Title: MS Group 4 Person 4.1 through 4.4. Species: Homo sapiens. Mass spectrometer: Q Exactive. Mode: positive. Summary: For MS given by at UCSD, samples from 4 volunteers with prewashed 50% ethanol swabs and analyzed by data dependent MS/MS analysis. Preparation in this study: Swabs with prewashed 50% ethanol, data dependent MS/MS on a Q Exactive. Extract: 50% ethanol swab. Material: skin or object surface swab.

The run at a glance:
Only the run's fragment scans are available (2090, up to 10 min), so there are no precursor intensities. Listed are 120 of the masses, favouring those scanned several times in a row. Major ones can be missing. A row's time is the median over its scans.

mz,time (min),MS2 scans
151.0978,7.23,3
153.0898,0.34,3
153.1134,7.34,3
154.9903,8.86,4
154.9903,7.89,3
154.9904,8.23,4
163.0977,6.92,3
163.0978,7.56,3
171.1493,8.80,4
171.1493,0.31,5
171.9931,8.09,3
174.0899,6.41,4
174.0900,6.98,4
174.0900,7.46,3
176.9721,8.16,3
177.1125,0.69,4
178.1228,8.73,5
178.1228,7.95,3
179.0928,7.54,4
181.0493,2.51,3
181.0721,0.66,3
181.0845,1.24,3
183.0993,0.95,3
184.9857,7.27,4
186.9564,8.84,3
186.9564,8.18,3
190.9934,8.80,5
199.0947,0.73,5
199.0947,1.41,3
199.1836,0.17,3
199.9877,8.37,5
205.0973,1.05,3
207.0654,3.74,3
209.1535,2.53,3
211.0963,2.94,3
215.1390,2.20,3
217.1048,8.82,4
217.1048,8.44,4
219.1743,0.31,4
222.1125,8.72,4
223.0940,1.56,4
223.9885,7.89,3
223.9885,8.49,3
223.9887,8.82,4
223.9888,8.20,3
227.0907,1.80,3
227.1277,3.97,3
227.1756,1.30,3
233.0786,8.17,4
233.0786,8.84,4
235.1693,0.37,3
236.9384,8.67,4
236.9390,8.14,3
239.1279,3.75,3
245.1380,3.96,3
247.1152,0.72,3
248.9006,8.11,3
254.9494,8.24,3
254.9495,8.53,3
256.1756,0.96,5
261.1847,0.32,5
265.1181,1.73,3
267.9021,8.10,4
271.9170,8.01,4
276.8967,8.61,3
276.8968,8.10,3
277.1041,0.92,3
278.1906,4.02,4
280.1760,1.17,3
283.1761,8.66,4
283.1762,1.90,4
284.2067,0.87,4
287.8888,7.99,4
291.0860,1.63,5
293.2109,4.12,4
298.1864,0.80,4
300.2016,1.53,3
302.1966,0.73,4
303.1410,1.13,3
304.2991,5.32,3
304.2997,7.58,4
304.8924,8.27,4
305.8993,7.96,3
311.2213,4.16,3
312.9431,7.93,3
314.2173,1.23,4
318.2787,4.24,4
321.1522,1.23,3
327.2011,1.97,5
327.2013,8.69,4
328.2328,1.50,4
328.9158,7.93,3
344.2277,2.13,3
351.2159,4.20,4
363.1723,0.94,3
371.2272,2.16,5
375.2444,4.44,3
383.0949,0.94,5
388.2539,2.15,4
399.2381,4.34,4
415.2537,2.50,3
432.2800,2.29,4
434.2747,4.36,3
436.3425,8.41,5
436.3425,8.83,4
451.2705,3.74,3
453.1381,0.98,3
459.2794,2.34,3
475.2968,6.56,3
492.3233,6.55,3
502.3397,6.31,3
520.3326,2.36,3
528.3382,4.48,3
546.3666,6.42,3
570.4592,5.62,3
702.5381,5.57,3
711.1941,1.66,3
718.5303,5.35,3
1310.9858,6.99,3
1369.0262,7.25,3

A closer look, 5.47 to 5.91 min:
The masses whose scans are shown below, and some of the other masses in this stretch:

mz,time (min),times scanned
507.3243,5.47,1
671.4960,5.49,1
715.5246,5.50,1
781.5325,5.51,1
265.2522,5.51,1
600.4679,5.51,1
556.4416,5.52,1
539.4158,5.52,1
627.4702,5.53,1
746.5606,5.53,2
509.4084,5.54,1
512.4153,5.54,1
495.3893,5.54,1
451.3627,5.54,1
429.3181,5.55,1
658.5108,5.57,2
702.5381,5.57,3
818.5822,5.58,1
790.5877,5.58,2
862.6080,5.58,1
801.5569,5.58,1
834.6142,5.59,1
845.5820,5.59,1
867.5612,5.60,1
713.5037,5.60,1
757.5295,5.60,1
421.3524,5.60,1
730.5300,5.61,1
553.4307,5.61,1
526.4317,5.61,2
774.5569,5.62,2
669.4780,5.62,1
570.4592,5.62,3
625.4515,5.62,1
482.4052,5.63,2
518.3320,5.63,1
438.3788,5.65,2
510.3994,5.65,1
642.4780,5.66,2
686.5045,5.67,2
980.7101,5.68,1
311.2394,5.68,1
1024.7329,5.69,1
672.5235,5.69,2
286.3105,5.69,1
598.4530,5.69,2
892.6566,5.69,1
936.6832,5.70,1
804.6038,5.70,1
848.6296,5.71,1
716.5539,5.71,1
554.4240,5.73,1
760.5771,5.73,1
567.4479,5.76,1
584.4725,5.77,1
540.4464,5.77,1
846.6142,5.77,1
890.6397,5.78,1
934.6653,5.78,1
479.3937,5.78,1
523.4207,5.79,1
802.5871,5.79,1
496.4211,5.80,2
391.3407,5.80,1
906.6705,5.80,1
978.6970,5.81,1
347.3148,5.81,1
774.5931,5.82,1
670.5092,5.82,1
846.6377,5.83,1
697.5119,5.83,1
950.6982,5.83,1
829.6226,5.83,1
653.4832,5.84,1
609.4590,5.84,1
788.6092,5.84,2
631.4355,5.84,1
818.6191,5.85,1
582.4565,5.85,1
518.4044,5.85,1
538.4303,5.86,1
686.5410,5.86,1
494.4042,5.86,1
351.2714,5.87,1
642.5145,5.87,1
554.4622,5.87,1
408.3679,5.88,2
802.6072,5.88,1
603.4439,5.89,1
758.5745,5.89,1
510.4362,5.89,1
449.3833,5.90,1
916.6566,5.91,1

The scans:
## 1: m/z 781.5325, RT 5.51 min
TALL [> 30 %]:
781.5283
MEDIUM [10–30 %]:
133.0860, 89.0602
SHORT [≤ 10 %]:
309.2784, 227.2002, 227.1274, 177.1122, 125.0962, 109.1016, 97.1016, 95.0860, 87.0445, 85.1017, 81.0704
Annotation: C38H78NaO14+; most likely C38H78O14 as [M+Na]+. No structure assigned. This ion alone may not settle the call.
Fragment ions:
m/z 781.5283 C38H78NaO14+ (precursor)
m/z 309.2784 C20H37O2+
m/z 227.2002 C14H27O2+
m/z 227.1274 C12H19O4+
m/z 125.0962 C8H13O+
m/z 109.1016 C8H13+
m/z 97.1016 C7H13+
m/z 95.0860 C7H11+
m/z 89.0602 C4H9O2+
m/z 87.0445 C4H7O2+
m/z 85.1017 C6H13+
m/z 81.0704 C6H9+

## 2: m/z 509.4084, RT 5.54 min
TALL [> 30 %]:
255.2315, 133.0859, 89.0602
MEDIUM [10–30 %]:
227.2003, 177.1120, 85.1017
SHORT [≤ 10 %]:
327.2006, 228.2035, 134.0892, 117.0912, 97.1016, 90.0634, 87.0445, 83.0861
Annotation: Low-mass fragments fit 89.0602 C4H9O2+, 87.0445 C4H7O2+, 85.1017 C6H13+. Possible markers: 89.0602 (polyethylene glycol unit).

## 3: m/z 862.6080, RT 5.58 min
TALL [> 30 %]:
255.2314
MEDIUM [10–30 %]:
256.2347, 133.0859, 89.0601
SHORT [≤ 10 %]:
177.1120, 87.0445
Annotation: Likely CCCCCCCCCCCCCC(=O)OCCOCCOCCOCCOCCOCCOCCOCCOCCOCCOCCOCCOCCOCCO or a close isomer (C42H84O16, [M+NH4]+). Class: Fatty Acyls.
Fragment ions:
m/z 255.2314 C16H31O2+
m/z 89.0601 C4H9O2+

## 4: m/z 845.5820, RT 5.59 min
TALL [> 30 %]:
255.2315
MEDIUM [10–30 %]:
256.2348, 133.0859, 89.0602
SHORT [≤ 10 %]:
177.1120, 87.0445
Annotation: Comes out with scan 3, and together they fit one molecule, C42H84O16, as [M+NH4]+ there and [M+H]+ here. [M+H]+ of C42H84O16; a weak lead is CCCCCCCCCCCCCC(=O)OCCOCCOCCOCCOCCOCCOCCOCCOCCOCCOCCOCCOCCOCCO or something close to it.
Fragment ions:
m/z 255.2315 C16H31O2+
m/z 89.0602 C4H9O2+
m/z 87.0445 C4H7O2+

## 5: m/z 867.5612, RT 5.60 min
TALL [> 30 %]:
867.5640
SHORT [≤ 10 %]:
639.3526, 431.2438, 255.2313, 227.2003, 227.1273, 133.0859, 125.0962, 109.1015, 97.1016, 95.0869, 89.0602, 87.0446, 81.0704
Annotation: Elutes with scan 3, and the two masses fit one molecule, C42H84O16, as [M+NH4]+ there and [M+Na]+ here. [M+Na]+ of C42H84O16; a weak lead is CCCCCCCCCCCCCC(=O)OCCOCCOCCOCCOCCOCCOCCOCCOCCOCCOCCOCCOCCOCCO or something close to it. This ion alone may not settle the call.
Fragment ions:
m/z 867.5640 C42H84NaO16+ (precursor)
m/z 431.2438 C25H35O6+
m/z 255.2313 C16H31O2+
m/z 227.2003 C14H27O2+
m/z 227.1273 C12H19O4+
m/z 125.0962 C8H13O+
m/z 109.1015 C8H13+
m/z 97.1016 C7H13+
m/z 89.0602 C4H9O2+
m/z 87.0446 C4H7O2+
m/z 81.0704 C6H9+

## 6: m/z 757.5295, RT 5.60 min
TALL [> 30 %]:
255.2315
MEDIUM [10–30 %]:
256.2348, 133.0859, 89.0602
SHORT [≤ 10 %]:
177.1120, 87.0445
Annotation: Likely CCCCCCCCCCCCCC(=O)OCCOCCOCCOCCOCCOCCOCCOCCOCCOCCOCCOCCO or a close isomer (C38H76O14, [M+H]+).
Fragment ions:
m/z 255.2315 C16H31O2+
m/z 89.0602 C4H9O2+

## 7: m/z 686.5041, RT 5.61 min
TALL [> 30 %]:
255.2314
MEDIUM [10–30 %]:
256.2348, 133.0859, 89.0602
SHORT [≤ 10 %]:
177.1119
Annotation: [M+NH4]+ of C34H68O12; a weak lead is CCCCCCCCCCCCCC(=O)OCCOCCOCCOCCOCCOCCOCCOCCOCCOCCO or something close to it. Class: Fatty Acyls.
Fragment ions:
m/z 255.2314 C16H31O2+
m/z 89.0602 C4H9O2+

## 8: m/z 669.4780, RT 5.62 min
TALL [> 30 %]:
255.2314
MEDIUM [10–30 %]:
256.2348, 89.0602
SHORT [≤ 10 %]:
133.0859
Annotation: Appears at about the same time as scan 7, and together they fit one molecule, C34H68O12, as [M+NH4]+ there and [M+H]+ here. So this ion is probably C34H69O12+.
Fragment ions:
m/z 255.2314 C16H31O2+
m/z 89.0602 C4H9O2+

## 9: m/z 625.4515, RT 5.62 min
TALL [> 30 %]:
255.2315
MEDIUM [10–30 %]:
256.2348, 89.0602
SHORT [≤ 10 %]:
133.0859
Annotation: Likely CCCCCCCCCCCCCC(=O)OCCOCCOCCOCCOCCOCCOCCOCCOCCO or a close isomer (C32H64O11, [M+H]+).
Fragment ions:
m/z 255.2315 C16H31O2+
m/z 89.0602 C4H9O2+

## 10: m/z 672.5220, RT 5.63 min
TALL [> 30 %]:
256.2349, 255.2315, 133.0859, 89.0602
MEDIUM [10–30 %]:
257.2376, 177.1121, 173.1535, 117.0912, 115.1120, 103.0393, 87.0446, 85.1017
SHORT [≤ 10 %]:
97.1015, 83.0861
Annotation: [M+NH4]+ of C34H70O11; a weak lead is CCCCCCCCCCCCCCOCCOCCOCCOCCOCCOCCOCCOCCOCCOCCO or something close to it.
Fragment ions:
m/z 255.2315 C16H31O2+
m/z 173.1535 C10H21O2+
m/z 117.0912 C6H13O2+
m/z 115.1120 C7H15O+
m/z 103.0393 C4H7O3+
m/z 97.1015 C7H13+
m/z 89.0602 C4H9O2+
m/z 87.0446 C4H7O2+
m/z 85.1017 C6H13+
m/z 83.0861 C6H11+

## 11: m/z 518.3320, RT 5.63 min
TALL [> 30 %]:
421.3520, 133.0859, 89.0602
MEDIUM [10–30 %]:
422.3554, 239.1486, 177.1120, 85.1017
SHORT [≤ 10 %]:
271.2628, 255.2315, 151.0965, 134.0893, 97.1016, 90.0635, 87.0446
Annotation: [M+NH4]+ of C23H48O9S; a weak lead is CCCCCCCCCCCCCOCCOCCOCCOCCOCCOS(=O)(=O)O or something close to it. Class: Organic sulfuric acids and derivatives.
Fragment ions:
m/z 421.3520 C23H49O6+ (loss of H3NO3S)
m/z 271.2628 C17H35O2+
m/z 255.2315 C16H31O2+
m/z 239.1486 C10H23O6+
m/z 151.0965 C6H15O4+
m/z 97.1016 C7H13+
m/z 89.0602 C4H9O2+
m/z 87.0446 C4H7O2+
m/z 85.1017 C6H13+

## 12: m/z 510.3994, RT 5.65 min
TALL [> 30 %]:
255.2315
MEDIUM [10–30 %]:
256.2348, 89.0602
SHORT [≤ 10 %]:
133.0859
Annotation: [M+NH4]+ of C26H52O8; a weak lead is CCCCCCCCCCCCCC(=O)OCCOCCOCCOCCOCCOCCO or something close to it. Class: Fatty Acyls.
Fragment ions:
m/z 255.2315 C16H31O2+
m/z 89.0602 C4H9O2+

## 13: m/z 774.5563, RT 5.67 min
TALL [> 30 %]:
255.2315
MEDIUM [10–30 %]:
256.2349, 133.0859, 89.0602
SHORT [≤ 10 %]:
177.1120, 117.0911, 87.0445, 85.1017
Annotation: Appears at about the same time as scan 6, and the two masses fit one molecule, C38H76O14, as [M+H]+ there and [M+NH4]+ here. Likely CCCCCCCCCCCCCC(=O)OCCOCCOCCOCCOCCOCCOCCOCCOCCOCCOCCOCCO or a close isomer (C38H76O14, [M+NH4]+).
Fragment ions:
m/z 255.2315 C16H31O2+
m/z 89.0602 C4H9O2+
m/z 87.0445 C4H7O2+

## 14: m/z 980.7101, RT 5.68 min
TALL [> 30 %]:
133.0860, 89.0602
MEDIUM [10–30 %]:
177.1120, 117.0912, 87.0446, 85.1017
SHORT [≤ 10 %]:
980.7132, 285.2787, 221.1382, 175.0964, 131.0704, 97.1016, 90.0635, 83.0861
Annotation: [M+NH4]+ of C48H98O18; a weak lead is CCCCCCCCCCCCCCOCCOCCOCCOCCOCCOCCOCCOCCOCCOCCOCCOCCOCCOCCOCCOCCOCCO or something close to it.
Fragment ions:
m/z 980.7132 C48H102NO18+ (precursor)
m/z 285.2787 C18H37O2+
m/z 175.0964 C8H15O4+
m/z 131.0704 C6H11O3+
m/z 117.0912 C6H13O2+
m/z 97.1016 C7H13+
m/z 89.0602 C4H9O2+
m/z 87.0446 C4H7O2+
m/z 85.1017 C6H13+
Structure candidates for C48H98O18 [M+NH4]+, most likely first:
CCCCCCCCCCCCCCOCCOCCOCCOCCOCCOCCOCCOCCOCCOCCOCCOCCOCCOCCOCCOCCOCCO 0.30
none of these 0.70

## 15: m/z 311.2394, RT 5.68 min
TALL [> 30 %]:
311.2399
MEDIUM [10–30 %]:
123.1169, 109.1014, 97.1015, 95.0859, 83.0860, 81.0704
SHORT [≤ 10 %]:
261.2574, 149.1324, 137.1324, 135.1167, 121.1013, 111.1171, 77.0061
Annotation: Low-mass fragments fit 149.1324 C11H17+, 137.1324 C10H17+, 135.1167 C10H15+, 123.1169 C9H15+, 121.1013 C9H13+, 111.1171 C8H15+, 109.1014 C8H13+, 97.1015 C7H13+, 95.0859 C7H11+, 83.0860 C6H11+, 81.0704 C6H9+. Formula candidates: C19H35OS+ 0.24.

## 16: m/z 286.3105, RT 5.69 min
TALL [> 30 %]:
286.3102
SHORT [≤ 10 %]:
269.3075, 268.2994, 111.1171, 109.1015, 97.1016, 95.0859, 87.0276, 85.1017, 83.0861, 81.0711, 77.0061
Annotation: C18H40NO+; most likely C18H39NO as [M+H]+. No structure assigned.
Fragment ions:
m/z 286.3102 C18H40NO+ (precursor)
m/z 268.2994 C18H38N+ (loss of H2O)
m/z 111.1171 C8H15+
m/z 109.1015 C8H13+
m/z 97.1016 C7H13+
m/z 95.0859 C7H11+
m/z 85.1017 C6H13+
m/z 83.0861 C6H11+

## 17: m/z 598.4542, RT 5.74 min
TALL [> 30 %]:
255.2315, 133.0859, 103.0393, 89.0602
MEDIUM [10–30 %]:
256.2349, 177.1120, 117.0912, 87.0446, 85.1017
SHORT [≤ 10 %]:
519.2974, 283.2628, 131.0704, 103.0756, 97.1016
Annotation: [M+NH4]+ of C30H60O10; a weak lead is CCCCCCCCCCCCCC(=O)OCCOCCOCCOCCOCCOCCOCCOCCO or something close to it.
Fragment ions:
m/z 283.2628 C18H35O2+
m/z 255.2315 C16H31O2+
m/z 131.0704 C6H11O3+
m/z 117.0912 C6H13O2+
m/z 103.0756 C5H11O2+
m/z 103.0393 C4H7O3+
m/z 97.1016 C7H13+
m/z 89.0602 C4H9O2+
m/z 87.0446 C4H7O2+
m/z 85.1017 C6H13+

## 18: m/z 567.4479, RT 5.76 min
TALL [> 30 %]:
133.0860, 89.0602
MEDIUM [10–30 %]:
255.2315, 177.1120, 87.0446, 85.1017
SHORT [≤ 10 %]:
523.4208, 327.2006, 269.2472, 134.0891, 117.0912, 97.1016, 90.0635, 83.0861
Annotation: C30H63O9+; most likely C30H62O9 as [M+H]+. No structure assigned. Class: Organooxygen compounds.
Fragment ions:
m/z 523.4208 C28H59O8+ (loss of C2H4O)
m/z 327.2006 C14H31O8+
m/z 269.2472 C17H33O2+
m/z 255.2315 C16H31O2+
m/z 117.0912 C6H13O2+
m/z 97.1016 C7H13+
m/z 89.0602 C4H9O2+
m/z 87.0446 C4H7O2+
m/z 85.1017 C6H13+
Structure candidates for C30H62O9 [M+H]+, most likely first:
CCCCCCCCCCCCCCOCCOCCOCCOCCOCCOCCOCCOCCO 0.50
none of these 0.50

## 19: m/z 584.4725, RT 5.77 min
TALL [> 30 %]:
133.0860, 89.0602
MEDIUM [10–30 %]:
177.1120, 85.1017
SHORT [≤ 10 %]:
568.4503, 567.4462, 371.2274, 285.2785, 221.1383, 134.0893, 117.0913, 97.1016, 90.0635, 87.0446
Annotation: Appears at about the same time as scan 18, and together they fit one molecule, C30H62O9, as [M+H]+ there and [M+NH4]+ here. [M+NH4]+ of C30H62O9; a weak lead is CCCCCCCCCCCCCCOCCOCCOCCOCCOCCOCCOCCOCCO or something close to it. Class: Organooxygen compounds.
Fragment ions:
m/z 567.4462 C30H63O9+ (loss of NH3)
m/z 371.2274 C16H35O9+
m/z 285.2785 C18H37O2+
m/z 117.0913 C6H13O2+
m/z 97.1016 C7H13+
m/z 89.0602 C4H9O2+
m/z 87.0446 C4H7O2+
m/z 85.1017 C6H13+

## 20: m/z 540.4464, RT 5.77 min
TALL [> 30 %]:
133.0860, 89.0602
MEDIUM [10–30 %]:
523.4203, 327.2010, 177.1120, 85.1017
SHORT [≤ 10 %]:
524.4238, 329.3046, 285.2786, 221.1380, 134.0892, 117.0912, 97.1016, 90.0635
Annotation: [M+NH4]+ of C28H58O8; a weak lead is CCCCCCCCCCCCCCOCCOCCOCCOCCOCCOCCOCCO or something close to it. Class: Organooxygen compounds.
Fragment ions:
m/z 523.4203 C28H59O8+ (loss of NH3)
m/z 327.2010 C14H31O8+
m/z 285.2786 C18H37O2+
m/z 117.0912 C6H13O2+
m/z 97.1016 C7H13+
m/z 85.1017 C6H13+

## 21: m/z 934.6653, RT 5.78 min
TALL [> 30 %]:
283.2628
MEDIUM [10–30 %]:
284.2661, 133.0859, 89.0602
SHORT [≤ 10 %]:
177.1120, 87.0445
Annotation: Likely CCCCCCCCCCCCCCCC(=O)OCCOCCOCCOCCOCCOCCOCCOCCOCCOCCOCCOCCOCCOCCOCCO or a close isomer (C46H92O17, [M+NH4]+). Class: Fatty Acyls.
Fragment ions:
m/z 283.2628 C18H35O2+
m/z 89.0602 C4H9O2+
m/z 87.0445 C4H7O2+

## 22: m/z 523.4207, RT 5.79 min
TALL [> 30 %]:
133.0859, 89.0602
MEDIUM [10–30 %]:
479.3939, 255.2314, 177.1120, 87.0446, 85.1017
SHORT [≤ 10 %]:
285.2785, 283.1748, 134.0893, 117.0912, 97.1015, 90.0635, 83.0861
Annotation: Comes out with scan 20, and the two masses fit one molecule, C28H58O8, as [M+NH4]+ there and [M+H]+ here. That would make the ion C28H59O8+.
Fragment ions:
m/z 479.3939 C26H55O7+ (loss of C2H4O)
m/z 285.2785 C18H37O2+
m/z 283.1748 C12H27O7+
m/z 255.2314 C16H31O2+
m/z 97.1015 C7H13+
m/z 87.0446 C4H7O2+
m/z 85.1017 C6H13+
Structure candidates for C28H58O8 [M+H]+, most likely first:
CCCCCCCCCCCCCCOCCOCCOCCOCCOCCOCCOCCO 0.47
none of these 0.53

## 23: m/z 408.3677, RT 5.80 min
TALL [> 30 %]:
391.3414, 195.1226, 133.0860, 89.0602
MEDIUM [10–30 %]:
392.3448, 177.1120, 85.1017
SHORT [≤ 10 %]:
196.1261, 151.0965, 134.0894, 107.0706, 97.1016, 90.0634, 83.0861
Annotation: [M+NH4]+ of C22H46O5; a weak lead is 2-[2-[2-(2-tetradecoxyethoxy)ethoxy]ethoxy]ethanol, CCCCCCCCCCCCCCOCCOCCOCCOCCO or something close to it. Class: Organooxygen compounds.
Fragment ions:
m/z 391.3414 C22H47O5+ (loss of NH3)
m/z 195.1226 C8H19O5+
m/z 151.0965 C6H15O4+
m/z 107.0706 C4H11O3+
m/z 85.1017 C6H13+

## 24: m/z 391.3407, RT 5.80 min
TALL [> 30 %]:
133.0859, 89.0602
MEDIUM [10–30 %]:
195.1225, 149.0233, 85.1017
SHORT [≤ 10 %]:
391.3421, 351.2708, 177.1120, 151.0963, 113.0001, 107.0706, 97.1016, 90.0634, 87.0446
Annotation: Elutes with scan 23, and the two masses fit one molecule, C22H46O5, as [M+NH4]+ there and [M+H]+ here. The ion is then C22H47O5+.
Fragment ions:
m/z 391.3421 C22H47O5+ (precursor)
m/z 195.1225 C8H19O5+
m/z 151.0963 C6H15O4+
m/z 107.0706 C4H11O3+
m/z 85.1017 C6H13+

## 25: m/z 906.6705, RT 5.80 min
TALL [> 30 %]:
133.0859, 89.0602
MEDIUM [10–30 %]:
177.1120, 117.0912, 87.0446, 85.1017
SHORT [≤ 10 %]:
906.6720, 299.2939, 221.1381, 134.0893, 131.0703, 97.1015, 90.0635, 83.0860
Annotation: C45H96NO16+; most likely C45H92O16 as [M+NH4]+. No structure assigned.
Fragment ions:
m/z 906.6720 C45H96NO16+ (precursor)
m/z 299.2939 C19H39O2+
m/z 131.0703 C6H11O3+
m/z 117.0912 C6H13O2+
m/z 97.1015 C7H13+
m/z 89.0602 C4H9O2+
m/z 87.0446 C4H7O2+
m/z 85.1017 C6H13+
Structure candidates for C45H92O16 [M+NH4]+, most likely first:
CCCCCCCCCCCCCCCOCCOCCOCCOCCOCCOCCOCCOCCOCCOCCOCCOCCOCCOCCOCCO 0.22
none of these 0.78

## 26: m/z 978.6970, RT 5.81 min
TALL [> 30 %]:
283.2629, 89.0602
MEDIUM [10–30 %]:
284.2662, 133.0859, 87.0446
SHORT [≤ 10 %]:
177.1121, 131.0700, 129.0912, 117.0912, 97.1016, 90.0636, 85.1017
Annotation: C48H100NO18+; most likely C48H96O18 as [M+NH4]+. No structure assigned.
Fragment ions:
m/z 283.2629 C18H35O2+
m/z 117.0912 C6H13O2+
m/z 89.0602 C4H9O2+
m/z 87.0446 C4H7O2+
m/z 85.1017 C6H13+
Structure candidates for C48H96O18 [M+NH4]+, most likely first:
CCCCCCCCCCCCCCCC(=O)OCCOCCOCCOCCOCCOCCOCCOCCOCCOCCOCCOCCOCCOCCOCCOCCO (in silico) 0.22
none of these 0.78

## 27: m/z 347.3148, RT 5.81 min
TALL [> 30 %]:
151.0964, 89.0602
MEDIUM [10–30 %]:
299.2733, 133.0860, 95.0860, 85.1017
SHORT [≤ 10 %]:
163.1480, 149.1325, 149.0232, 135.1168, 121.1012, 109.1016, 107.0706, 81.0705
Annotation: [M+H]+ of C20H42O4; a weak lead is 2-[2-(2-tetradecoxyethoxy)ethoxy]ethanol, CCCCCCCCCCCCCCOCCOCCOCCO or something close to it. Class: Organooxygen compounds.
Fragment ions:
m/z 163.1480 C12H19+
m/z 151.0964 C6H15O4+
m/z 149.1325 C11H17+
m/z 135.1168 C10H15+
m/z 121.1012 C9H13+
m/z 109.1016 C8H13+
m/z 107.0706 C4H11O3+
m/z 95.0860 C7H11+
m/z 85.1017 C6H13+
m/z 81.0705 C6H9+

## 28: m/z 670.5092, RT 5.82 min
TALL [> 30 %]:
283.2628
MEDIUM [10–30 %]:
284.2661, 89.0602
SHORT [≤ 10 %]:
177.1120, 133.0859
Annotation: Likely CCCCCCCCCCCCCCCC(=O)OCCOCCOCCOCCOCCOCCOCCOCCOCCO or a close isomer (C34H68O11, [M+NH4]+). Class: Fatty Acyls.
Fragment ions:
m/z 283.2628 C18H35O2+
m/z 89.0602 C4H9O2+

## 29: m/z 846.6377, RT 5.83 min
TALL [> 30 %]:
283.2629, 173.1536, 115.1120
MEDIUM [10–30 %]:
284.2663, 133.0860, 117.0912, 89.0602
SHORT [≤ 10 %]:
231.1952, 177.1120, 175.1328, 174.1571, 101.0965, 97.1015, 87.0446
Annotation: Low-mass fragments fit 117.0912 C6H13O2+, 115.1120 C7H15O+, 89.0602 C4H9O2+, 87.0446 C4H7O2+. Possible markers: 89.0602 (polyethylene glycol unit).

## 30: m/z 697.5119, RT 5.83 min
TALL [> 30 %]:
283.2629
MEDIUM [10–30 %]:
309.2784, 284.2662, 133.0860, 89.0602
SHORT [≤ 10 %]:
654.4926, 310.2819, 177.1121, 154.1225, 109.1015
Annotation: [M+H]+ of C36H72O12; a weak lead is CCCCCCCCCCCCCCCC(=O)OCCOCCOCCOCCOCCOCCOCCOCCOCCOCCO or something close to it. This scan alone may not settle the call.
Fragment ions:
m/z 309.2784 C20H37O2+
m/z 283.2629 C18H35O2+
m/z 89.0602 C4H9O2+

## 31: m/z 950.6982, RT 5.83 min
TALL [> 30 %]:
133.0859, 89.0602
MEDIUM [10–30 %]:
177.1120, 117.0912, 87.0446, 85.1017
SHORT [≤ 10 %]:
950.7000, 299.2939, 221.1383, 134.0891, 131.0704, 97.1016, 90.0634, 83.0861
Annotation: C47H100NO17+; most likely C47H96O17 as [M+NH4]+. No structure assigned. Class: Organooxygen compounds.
Fragment ions:
m/z 950.7000 C47H100NO17+ (precursor)
m/z 131.0704 C6H11O3+
m/z 117.0912 C6H13O2+
m/z 97.1016 C7H13+
m/z 89.0602 C4H9O2+
m/z 87.0446 C4H7O2+
m/z 85.1017 C6H13+
m/z 83.0861 C6H11+
Structure candidates for C47H96O17 [M+NH4]+, most likely first:
CCCCCCCCCCCCCCCOCCOCCOCCOCCOCCOCCOCCOCCOCCOCCOCCOCCOCCOCCOCCOCCO 0.29
none of these 0.71

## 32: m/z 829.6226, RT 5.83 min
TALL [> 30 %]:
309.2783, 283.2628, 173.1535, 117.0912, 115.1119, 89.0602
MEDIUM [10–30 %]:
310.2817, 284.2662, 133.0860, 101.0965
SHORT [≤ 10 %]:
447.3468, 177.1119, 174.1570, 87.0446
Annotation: Best ion formula, uncertain: C43H89O14+. This ion alone may not settle the call.
Fragment ions:
m/z 447.3468 C28H47O4+
m/z 309.2783 C20H37O2+
m/z 283.2628 C18H35O2+
m/z 173.1535 C10H21O2+
m/z 117.0912 C6H13O2+
m/z 115.1119 C7H15O+
m/z 101.0965 C6H13O+
m/z 89.0602 C4H9O2+
m/z 87.0446 C4H7O2+

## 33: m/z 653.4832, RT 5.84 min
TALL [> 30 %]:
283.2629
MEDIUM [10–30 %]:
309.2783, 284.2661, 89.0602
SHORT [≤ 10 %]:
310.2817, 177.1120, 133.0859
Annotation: Elutes with scan 28, and the two masses fit one molecule, C34H68O11, as [M+NH4]+ there and [M+H]+ here. [M+H]+ of C34H68O11; a weak lead is CCCCCCCCCCCCCCCC(=O)OCCOCCOCCOCCOCCOCCOCCOCCOCCO or something close to it.
Fragment ions:
m/z 309.2783 C20H37O2+
m/z 283.2629 C18H35O2+
m/z 89.0602 C4H9O2+

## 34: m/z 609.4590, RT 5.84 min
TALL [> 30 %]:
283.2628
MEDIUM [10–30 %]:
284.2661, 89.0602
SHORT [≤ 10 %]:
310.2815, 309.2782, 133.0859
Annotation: Likely CCCCCCCCCCCCCCCC(=O)OCCOCCOCCOCCOCCOCCOCCOCCO or a close isomer (C32H64O10, [M+H]+). Class: Fatty Acyls.
Fragment ions:
m/z 309.2782 C20H37O2+
m/z 283.2628 C18H35O2+
m/z 89.0602 C4H9O2+

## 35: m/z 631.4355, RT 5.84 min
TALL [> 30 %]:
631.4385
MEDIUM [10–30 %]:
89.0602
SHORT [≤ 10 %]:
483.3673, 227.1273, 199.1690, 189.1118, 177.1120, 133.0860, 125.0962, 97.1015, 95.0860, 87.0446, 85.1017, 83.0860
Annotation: [M+Na]+ of C32H64O10; a weak lead is CCCCCCCCCCCCCCCC(=O)OCCOCCOCCOCCOCCOCCOCCOCCO or something close to it. This ion alone may not settle the call.
Fragment ions:
m/z 631.4385 C32H64NaO10+ (precursor)
m/z 483.3673 C26H52NaO6+
m/z 227.1273 C12H19O4+
m/z 199.1690 C12H23O2+
m/z 189.1118 C9H17O4+
m/z 125.0962 C8H13O+
m/z 97.1015 C7H13+
m/z 95.0860 C7H11+
m/z 89.0602 C4H9O2+
m/z 87.0446 C4H7O2+
m/z 85.1017 C6H13+
m/z 83.0860 C6H11+

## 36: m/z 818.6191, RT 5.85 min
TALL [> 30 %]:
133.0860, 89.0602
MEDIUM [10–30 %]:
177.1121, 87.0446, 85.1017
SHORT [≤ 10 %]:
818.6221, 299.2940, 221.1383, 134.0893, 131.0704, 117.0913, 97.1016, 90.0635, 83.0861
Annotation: [M+NH4]+ of C41H84O14; a weak lead is CCCCCCCCCCCCCCCOCCOCCOCCOCCOCCOCCOCCOCCOCCOCCOCCOCCOCCO or something close to it.
Fragment ions:
m/z 818.6221 C41H88NO14+ (precursor)
m/z 299.2940 C19H39O2+
m/z 221.1383 C10H21O5+
m/z 117.0913 C6H13O2+
m/z 97.1016 C7H13+
m/z 89.0602 C4H9O2+
m/z 87.0446 C4H7O2+
m/z 85.1017 C6H13+
m/z 83.0861 C6H11+

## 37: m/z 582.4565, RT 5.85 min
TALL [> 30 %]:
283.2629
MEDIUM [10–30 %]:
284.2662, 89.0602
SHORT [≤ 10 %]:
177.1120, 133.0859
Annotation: Likely CCCCCCCCCCCCCCCC(=O)OCCOCCOCCOCCOCCOCCOCCO or a close isomer (C30H60O9, [M+NH4]+). Class: Fatty Acyls.
Fragment ions:
m/z 283.2629 C18H35O2+
m/z 89.0602 C4H9O2+

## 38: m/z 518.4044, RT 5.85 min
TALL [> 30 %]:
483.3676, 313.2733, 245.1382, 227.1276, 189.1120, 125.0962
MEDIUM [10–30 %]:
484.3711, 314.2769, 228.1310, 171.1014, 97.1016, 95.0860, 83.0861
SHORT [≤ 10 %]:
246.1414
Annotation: Best ion formula, uncertain: C28H56NO7+.
Fragment ions:
m/z 483.3676 C28H51O6+ (loss of H2O + NH3)
m/z 313.2733 C19H37O3+
m/z 245.1382 C12H21O5+
m/z 227.1276 C12H19O4+
m/z 189.1120 C9H17O4+
m/z 171.1014 C9H15O3+
m/z 125.0962 C8H13O+
m/z 97.1016 C7H13+
m/z 95.0860 C7H11+
m/z 83.0861 C6H11+

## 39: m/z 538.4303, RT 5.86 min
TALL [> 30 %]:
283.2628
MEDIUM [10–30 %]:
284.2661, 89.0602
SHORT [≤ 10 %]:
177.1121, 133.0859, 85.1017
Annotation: Likely CCCCCCCCCCCCCCCC(=O)OCCOCCOCCOCCOCCOCCO or a close isomer (C28H56O8, [M+NH4]+). Class: Fatty Acyls.
Fragment ions:
m/z 283.2628 C18H35O2+

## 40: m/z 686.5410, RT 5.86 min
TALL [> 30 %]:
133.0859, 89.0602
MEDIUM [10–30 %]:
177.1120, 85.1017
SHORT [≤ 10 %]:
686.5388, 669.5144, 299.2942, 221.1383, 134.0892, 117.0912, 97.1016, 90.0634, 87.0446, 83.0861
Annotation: [M+NH4]+ of C35H72O11; a weak lead is CCCCCCCCCCCCCCCOCCOCCOCCOCCOCCOCCOCCOCCOCCOCCO or something close to it. Class: Organooxygen compounds.
Fragment ions:
m/z 686.5388 C35H76NO11+ (precursor)
m/z 669.5144 C35H73O11+ (loss of NH3)
m/z 299.2942 C19H39O2+
m/z 221.1383 C10H21O5+
m/z 117.0912 C6H13O2+
m/z 97.1016 C7H13+
m/z 89.0602 C4H9O2+
m/z 87.0446 C4H7O2+
m/z 85.1017 C6H13+
Structure candidates for C35H72O11 [M+NH4]+, most likely first:
CCCCCCCCCCCCCCCOCCOCCOCCOCCOCCOCCOCCOCCOCCOCCO 0.40
none of these 0.60

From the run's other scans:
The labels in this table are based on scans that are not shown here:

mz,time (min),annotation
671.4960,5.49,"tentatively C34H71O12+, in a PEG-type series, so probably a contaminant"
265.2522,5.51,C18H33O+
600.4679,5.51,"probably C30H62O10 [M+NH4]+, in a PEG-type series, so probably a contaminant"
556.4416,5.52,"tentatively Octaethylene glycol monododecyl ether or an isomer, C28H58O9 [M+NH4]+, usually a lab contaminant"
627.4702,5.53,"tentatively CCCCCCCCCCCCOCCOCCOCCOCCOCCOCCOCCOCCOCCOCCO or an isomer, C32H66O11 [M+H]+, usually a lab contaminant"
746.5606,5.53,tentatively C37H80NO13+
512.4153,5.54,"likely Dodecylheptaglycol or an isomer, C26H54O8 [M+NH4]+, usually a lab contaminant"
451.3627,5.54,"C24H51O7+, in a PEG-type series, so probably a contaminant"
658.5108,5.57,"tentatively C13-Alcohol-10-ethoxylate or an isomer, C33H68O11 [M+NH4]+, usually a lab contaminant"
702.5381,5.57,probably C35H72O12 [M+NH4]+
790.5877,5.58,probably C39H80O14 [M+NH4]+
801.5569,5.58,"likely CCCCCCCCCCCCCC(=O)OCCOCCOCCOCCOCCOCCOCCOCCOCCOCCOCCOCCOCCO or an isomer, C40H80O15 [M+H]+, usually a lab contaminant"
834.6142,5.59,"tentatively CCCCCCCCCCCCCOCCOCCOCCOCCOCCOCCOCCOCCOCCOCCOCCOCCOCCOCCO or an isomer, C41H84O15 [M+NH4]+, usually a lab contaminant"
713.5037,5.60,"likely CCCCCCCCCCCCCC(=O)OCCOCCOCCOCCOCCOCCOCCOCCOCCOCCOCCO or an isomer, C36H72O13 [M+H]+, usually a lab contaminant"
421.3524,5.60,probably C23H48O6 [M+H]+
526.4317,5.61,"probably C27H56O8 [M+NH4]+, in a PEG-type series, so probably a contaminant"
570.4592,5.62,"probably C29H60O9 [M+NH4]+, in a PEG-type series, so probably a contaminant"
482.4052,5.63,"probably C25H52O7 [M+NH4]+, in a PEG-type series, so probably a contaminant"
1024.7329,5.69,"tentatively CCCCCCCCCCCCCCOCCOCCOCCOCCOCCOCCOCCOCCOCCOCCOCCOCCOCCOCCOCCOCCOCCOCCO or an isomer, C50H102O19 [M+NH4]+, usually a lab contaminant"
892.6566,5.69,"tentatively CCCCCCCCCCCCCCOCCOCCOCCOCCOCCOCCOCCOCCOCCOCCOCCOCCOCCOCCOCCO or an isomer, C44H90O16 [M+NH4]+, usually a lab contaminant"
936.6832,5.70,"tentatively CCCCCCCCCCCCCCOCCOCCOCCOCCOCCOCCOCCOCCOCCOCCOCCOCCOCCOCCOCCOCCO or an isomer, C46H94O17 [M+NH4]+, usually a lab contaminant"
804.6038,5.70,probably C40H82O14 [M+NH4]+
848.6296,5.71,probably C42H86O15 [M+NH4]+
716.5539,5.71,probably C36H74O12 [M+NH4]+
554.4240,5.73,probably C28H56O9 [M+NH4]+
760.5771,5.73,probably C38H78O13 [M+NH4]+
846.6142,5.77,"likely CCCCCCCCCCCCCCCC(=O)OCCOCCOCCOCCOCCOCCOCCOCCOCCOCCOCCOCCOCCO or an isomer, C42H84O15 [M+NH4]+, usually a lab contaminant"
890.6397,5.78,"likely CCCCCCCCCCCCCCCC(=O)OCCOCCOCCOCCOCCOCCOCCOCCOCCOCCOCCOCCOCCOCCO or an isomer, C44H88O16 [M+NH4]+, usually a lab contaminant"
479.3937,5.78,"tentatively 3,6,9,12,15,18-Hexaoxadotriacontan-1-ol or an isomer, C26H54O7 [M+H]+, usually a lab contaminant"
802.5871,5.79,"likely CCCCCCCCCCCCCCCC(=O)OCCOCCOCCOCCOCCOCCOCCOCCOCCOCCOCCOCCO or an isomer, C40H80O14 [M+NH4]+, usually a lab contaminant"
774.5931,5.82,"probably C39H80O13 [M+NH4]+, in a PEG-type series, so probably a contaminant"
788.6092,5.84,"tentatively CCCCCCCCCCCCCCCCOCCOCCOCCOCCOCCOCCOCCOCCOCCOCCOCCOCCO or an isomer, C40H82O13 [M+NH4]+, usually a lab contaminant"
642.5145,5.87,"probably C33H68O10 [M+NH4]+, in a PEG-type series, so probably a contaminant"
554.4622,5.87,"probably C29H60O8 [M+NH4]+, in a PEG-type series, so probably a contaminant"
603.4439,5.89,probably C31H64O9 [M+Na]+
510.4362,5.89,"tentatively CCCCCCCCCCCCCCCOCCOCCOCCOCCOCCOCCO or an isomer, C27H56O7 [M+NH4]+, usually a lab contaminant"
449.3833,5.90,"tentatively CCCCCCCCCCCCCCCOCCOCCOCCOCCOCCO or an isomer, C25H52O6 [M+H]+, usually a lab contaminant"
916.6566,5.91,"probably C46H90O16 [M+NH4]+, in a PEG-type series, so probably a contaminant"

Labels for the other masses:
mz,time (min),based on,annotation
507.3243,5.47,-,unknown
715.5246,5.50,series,"probably a PEG-type polymer or detergent, one of a series with steps of C2H4O"
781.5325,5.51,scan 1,probably C38H78O14 [M+Na]+
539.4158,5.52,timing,"probably [M+H]+ of the molecule that gives 556.4416 (tentatively Octaethylene glycol monododecyl ether or an isomer), usually a lab contaminant"
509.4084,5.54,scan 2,unknown
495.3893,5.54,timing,"probably [M+H]+ of the molecule that gives 512.4153 (likely Dodecylheptaglycol or an isomer), usually a lab contaminant"
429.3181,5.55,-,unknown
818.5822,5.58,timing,"probably [M+NH4]+ of the molecule that gives 801.5569 (C40H80O15), usually a lab contaminant"
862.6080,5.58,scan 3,"likely CCCCCCCCCCCCCC(=O)OCCOCCOCCOCCOCCOCCOCCOCCOCCOCCOCCOCCOCCOCCO or an isomer, C42H84O16 [M+NH4]+, usually a lab contaminant"
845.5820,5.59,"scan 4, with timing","probably [M+H]+ of the molecule that gives 862.6080 (C42H84O16), usually a lab contaminant"
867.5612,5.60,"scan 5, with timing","probably [M+Na]+ of the molecule that gives 862.6080 (C42H84O16), usually a lab contaminant"
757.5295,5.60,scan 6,"likely CCCCCCCCCCCCCC(=O)OCCOCCOCCOCCOCCOCCOCCOCCOCCOCCOCCOCCO or an isomer, C38H76O14 [M+H]+, usually a lab contaminant"
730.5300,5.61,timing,"probably [M+NH4]+ of the molecule that gives 713.5037 (C36H72O13), usually a lab contaminant"
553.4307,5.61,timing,"probably [M+H]+ of the molecule that gives 570.4592 (C29H60O9), in a PEG-type series, so probably a contaminant"
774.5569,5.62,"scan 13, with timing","probably [M+NH4]+ of the molecule that gives 757.5295 (C38H76O14), usually a lab contaminant"
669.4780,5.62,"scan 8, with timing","probably [M+H]+ of the molecule that gives 686.5045 (C34H68O12), usually a lab contaminant"
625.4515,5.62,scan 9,"likely CCCCCCCCCCCCCC(=O)OCCOCCOCCOCCOCCOCCOCCOCCOCCO or an isomer, C32H64O11 [M+H]+, usually a lab contaminant"
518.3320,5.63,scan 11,"tentatively CCCCCCCCCCCCCOCCOCCOCCOCCOCCOS(=O)(=O)O or an isomer, C23H48O9S [M+NH4]+, usually a lab contaminant"
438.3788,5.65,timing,probably [M+NH4]+ of the molecule that gives 421.3524 (C23H48O6)
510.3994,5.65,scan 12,"tentatively CCCCCCCCCCCCCC(=O)OCCOCCOCCOCCOCCOCCO or an isomer, C26H52O8 [M+NH4]+, usually a lab contaminant"
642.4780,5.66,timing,"probably [M+NH4]+ of the molecule that gives 625.4515 (C32H64O11), usually a lab contaminant"
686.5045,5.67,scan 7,"tentatively CCCCCCCCCCCCCC(=O)OCCOCCOCCOCCOCCOCCOCCOCCOCCOCCO or an isomer, C34H68O12 [M+NH4]+, usually a lab contaminant"
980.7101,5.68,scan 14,"tentatively CCCCCCCCCCCCCCOCCOCCOCCOCCOCCOCCOCCOCCOCCOCCOCCOCCOCCOCCOCCOCCOCCO or an isomer, C48H98O18 [M+NH4]+, usually a lab contaminant"
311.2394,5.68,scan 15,unknown
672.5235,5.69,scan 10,"tentatively CCCCCCCCCCCCCCOCCOCCOCCOCCOCCOCCOCCOCCOCCOCCO or an isomer, C34H70O11 [M+NH4]+, usually a lab contaminant"
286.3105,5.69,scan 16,probably C18H39NO [M+H]+
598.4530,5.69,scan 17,"tentatively CCCCCCCCCCCCCC(=O)OCCOCCOCCOCCOCCOCCOCCOCCO or an isomer, C30H60O10 [M+NH4]+, usually a lab contaminant"
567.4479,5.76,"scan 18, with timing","probably [M+H]+ of the molecule that gives 584.4725 (tentatively CCCCCCCCCCCCCCOCCOCCOCCOCCOCCOCCOCCOCCO or an isomer), usually a lab contaminant"
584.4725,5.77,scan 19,"tentatively CCCCCCCCCCCCCCOCCOCCOCCOCCOCCOCCOCCOCCO or an isomer, C30H62O9 [M+NH4]+, usually a lab contaminant"
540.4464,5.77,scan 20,"tentatively CCCCCCCCCCCCCCOCCOCCOCCOCCOCCOCCOCCO or an isomer, C28H58O8 [M+NH4]+, usually a lab contaminant"
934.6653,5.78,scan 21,"likely CCCCCCCCCCCCCCCC(=O)OCCOCCOCCOCCOCCOCCOCCOCCOCCOCCOCCOCCOCCOCCOCCO or an isomer, C46H92O17 [M+NH4]+, usually a lab contaminant"
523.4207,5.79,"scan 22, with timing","probably [M+H]+ of the molecule that gives 540.4464 (tentatively CCCCCCCCCCCCCCOCCOCCOCCOCCOCCOCCOCCO or an isomer), usually a lab contaminant"
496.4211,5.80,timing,"probably [M+NH4]+ of the molecule that gives 479.3937 (tentatively 3,6,9,12,15,18-Hexaoxadotriacontan-1-ol or an isomer), usually a lab contaminant"
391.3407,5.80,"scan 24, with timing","probably [M+H]+ of the molecule that gives 408.3679 (C22H46O5), usually a lab contaminant"
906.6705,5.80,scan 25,"probably C45H92O16 [M+NH4]+, in a PEG-type series, so probably a contaminant"
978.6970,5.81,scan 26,probably C48H96O18 [M+NH4]+
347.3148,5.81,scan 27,"tentatively 2-[2-(2-tetradecoxyethoxy)ethoxy]ethanol or an isomer, C20H42O4 [M+H]+, usually a lab contaminant"
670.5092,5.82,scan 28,"likely CCCCCCCCCCCCCCCC(=O)OCCOCCOCCOCCOCCOCCOCCOCCOCCO or an isomer, C34H68O11 [M+NH4]+, usually a lab contaminant"
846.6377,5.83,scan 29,unknown
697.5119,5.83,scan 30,"tentatively CCCCCCCCCCCCCCCC(=O)OCCOCCOCCOCCOCCOCCOCCOCCOCCOCCO or an isomer, C36H72O12 [M+H]+, usually a lab contaminant"
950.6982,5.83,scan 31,"probably C47H96O17 [M+NH4]+, in a PEG-type series, so probably a contaminant"
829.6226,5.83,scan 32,tentatively C43H89O14+
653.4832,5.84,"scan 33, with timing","probably [M+H]+ of the molecule that gives 670.5092 (C34H68O11), usually a lab contaminant"
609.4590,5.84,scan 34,"likely CCCCCCCCCCCCCCCC(=O)OCCOCCOCCOCCOCCOCCOCCOCCO or an isomer, C32H64O10 [M+H]+, usually a lab contaminant"
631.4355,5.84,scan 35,"tentatively CCCCCCCCCCCCCCCC(=O)OCCOCCOCCOCCOCCOCCOCCOCCO or an isomer, C32H64O10 [M+Na]+, usually a lab contaminant"
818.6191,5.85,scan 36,"tentatively CCCCCCCCCCCCCCCOCCOCCOCCOCCOCCOCCOCCOCCOCCOCCOCCOCCOCCO or an isomer, C41H84O14 [M+NH4]+, usually a lab contaminant"
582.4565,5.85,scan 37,"likely CCCCCCCCCCCCCCCC(=O)OCCOCCOCCOCCOCCOCCOCCO or an isomer, C30H60O9 [M+NH4]+, usually a lab contaminant"
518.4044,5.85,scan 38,tentatively C28H56NO7+
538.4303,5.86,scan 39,"likely CCCCCCCCCCCCCCCC(=O)OCCOCCOCCOCCOCCOCCO or an isomer, C28H56O8 [M+NH4]+, usually a lab contaminant"
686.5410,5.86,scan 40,"tentatively CCCCCCCCCCCCCCCOCCOCCOCCOCCOCCOCCOCCOCCOCCOCCO or an isomer, C35H72O11 [M+NH4]+, usually a lab contaminant"
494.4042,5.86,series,"probably a PEG-type polymer or detergent, one of a series with steps of C2H4O"
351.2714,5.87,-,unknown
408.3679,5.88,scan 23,"tentatively 2-[2-[2-(2-tetradecoxyethoxy)ethoxy]ethoxy]ethanol or an isomer, C22H46O5 [M+NH4]+, usually a lab contaminant"
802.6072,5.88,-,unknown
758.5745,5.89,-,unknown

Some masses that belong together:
- At 5.52 min, 2 masses probably come from one molecule, tentatively Octaethylene glycol monododecyl ether or an isomer (C28H58O9), usually a lab contaminant: 556.4416 [M+NH4]+ and 539.4158 [M+H]+.
- At 5.54 min, 2 masses probably come from one molecule, likely Dodecylheptaglycol or an isomer (C26H54O8), usually a lab contaminant: 512.4153 [M+NH4]+ and 495.3893 [M+H]+.
- At 5.58 min, 3 masses probably come from one molecule, likely CCCCCCCCCCCCCC(=O)OCCOCCOCCOCCOCCOCCOCCOCCOCCOCCOCCOCCOCCOCCO or an isomer (C42H84O16), usually a lab contaminant: 862.6080 [M+NH4]+, 845.5820 [M+H]+ and 867.5612 [M+Na]+.
- At 5.58 min, 2 masses probably come from one molecule, likely CCCCCCCCCCCCCC(=O)OCCOCCOCCOCCOCCOCCOCCOCCOCCOCCOCCOCCOCCO or an isomer (C40H80O15), usually a lab contaminant: 801.5569 [M+H]+ and 818.5822 [M+NH4]+.
- At 5.60 min, 2 masses probably come from one molecule, likely CCCCCCCCCCCCCC(=O)OCCOCCOCCOCCOCCOCCOCCOCCOCCOCCOCCO or an isomer (C36H72O13), usually a lab contaminant: 713.5037 [M+H]+ and 730.5300 [M+NH4]+.
- At 5.60 min, 2 masses probably come from one molecule, likely CCCCCCCCCCCCCC(=O)OCCOCCOCCOCCOCCOCCOCCOCCOCCOCCOCCOCCO or an isomer (C38H76O14), usually a lab contaminant: 757.5295 [M+H]+ and 774.5569 [M+NH4]+.
- At 5.60 min, 2 masses probably come from one molecule, C23H48O6: 421.3524 [M+H]+ and 438.3788 [M+NH4]+.
- At 5.62 min, 2 masses probably come from one molecule, C29H60O9, in a PEG-type series, so probably a contaminant: 570.4592 [M+NH4]+ and 553.4307 [M+H]+.
- At 5.62 min, 2 masses probably come from one molecule, likely CCCCCCCCCCCCCC(=O)OCCOCCOCCOCCOCCOCCOCCOCCOCCO or an isomer (C32H64O11), usually a lab contaminant: 625.4515 [M+H]+ and 642.4780 [M+NH4]+.
- At 5.67 min, 2 masses probably come from one molecule, tentatively CCCCCCCCCCCCCC(=O)OCCOCCOCCOCCOCCOCCOCCOCCOCCOCCO or an isomer (C34H68O12), usually a lab contaminant: 686.5045 [M+NH4]+ and 669.4780 [M+H]+.
- At 5.77 min, 2 masses probably come from one molecule, tentatively CCCCCCCCCCCCCCOCCOCCOCCOCCOCCOCCOCCOCCO or an isomer (C30H62O9), usually a lab contaminant: 584.4725 [M+NH4]+ and 567.4479 [M+H]+.
- At 5.77 min, 2 masses probably come from one molecule, tentatively CCCCCCCCCCCCCCOCCOCCOCCOCCOCCOCCOCCO or an isomer (C28H58O8), usually a lab contaminant: 540.4464 [M+NH4]+ and 523.4207 [M+H]+.
- At 5.78 min, 2 masses probably come from one molecule, tentatively 3,6,9,12,15,18-Hexaoxadotriacontan-1-ol or an isomer (C26H54O7), usually a lab contaminant: 479.3937 [M+H]+ and 496.4211 [M+NH4]+.
- At 5.82 min, 2 masses probably come from one molecule, likely CCCCCCCCCCCCCCCC(=O)OCCOCCOCCOCCOCCOCCOCCOCCOCCO or an isomer (C34H68O11), usually a lab contaminant: 670.5092 [M+NH4]+ and 653.4832 [M+H]+.
- At 5.88 min, 2 masses probably come from one molecule, tentatively 2-[2-[2-(2-tetradecoxyethoxy)ethoxy]ethoxy]ethanol or an isomer (C22H46O5), usually a lab contaminant: 408.3679 [M+NH4]+ and 391.3407 [M+H]+.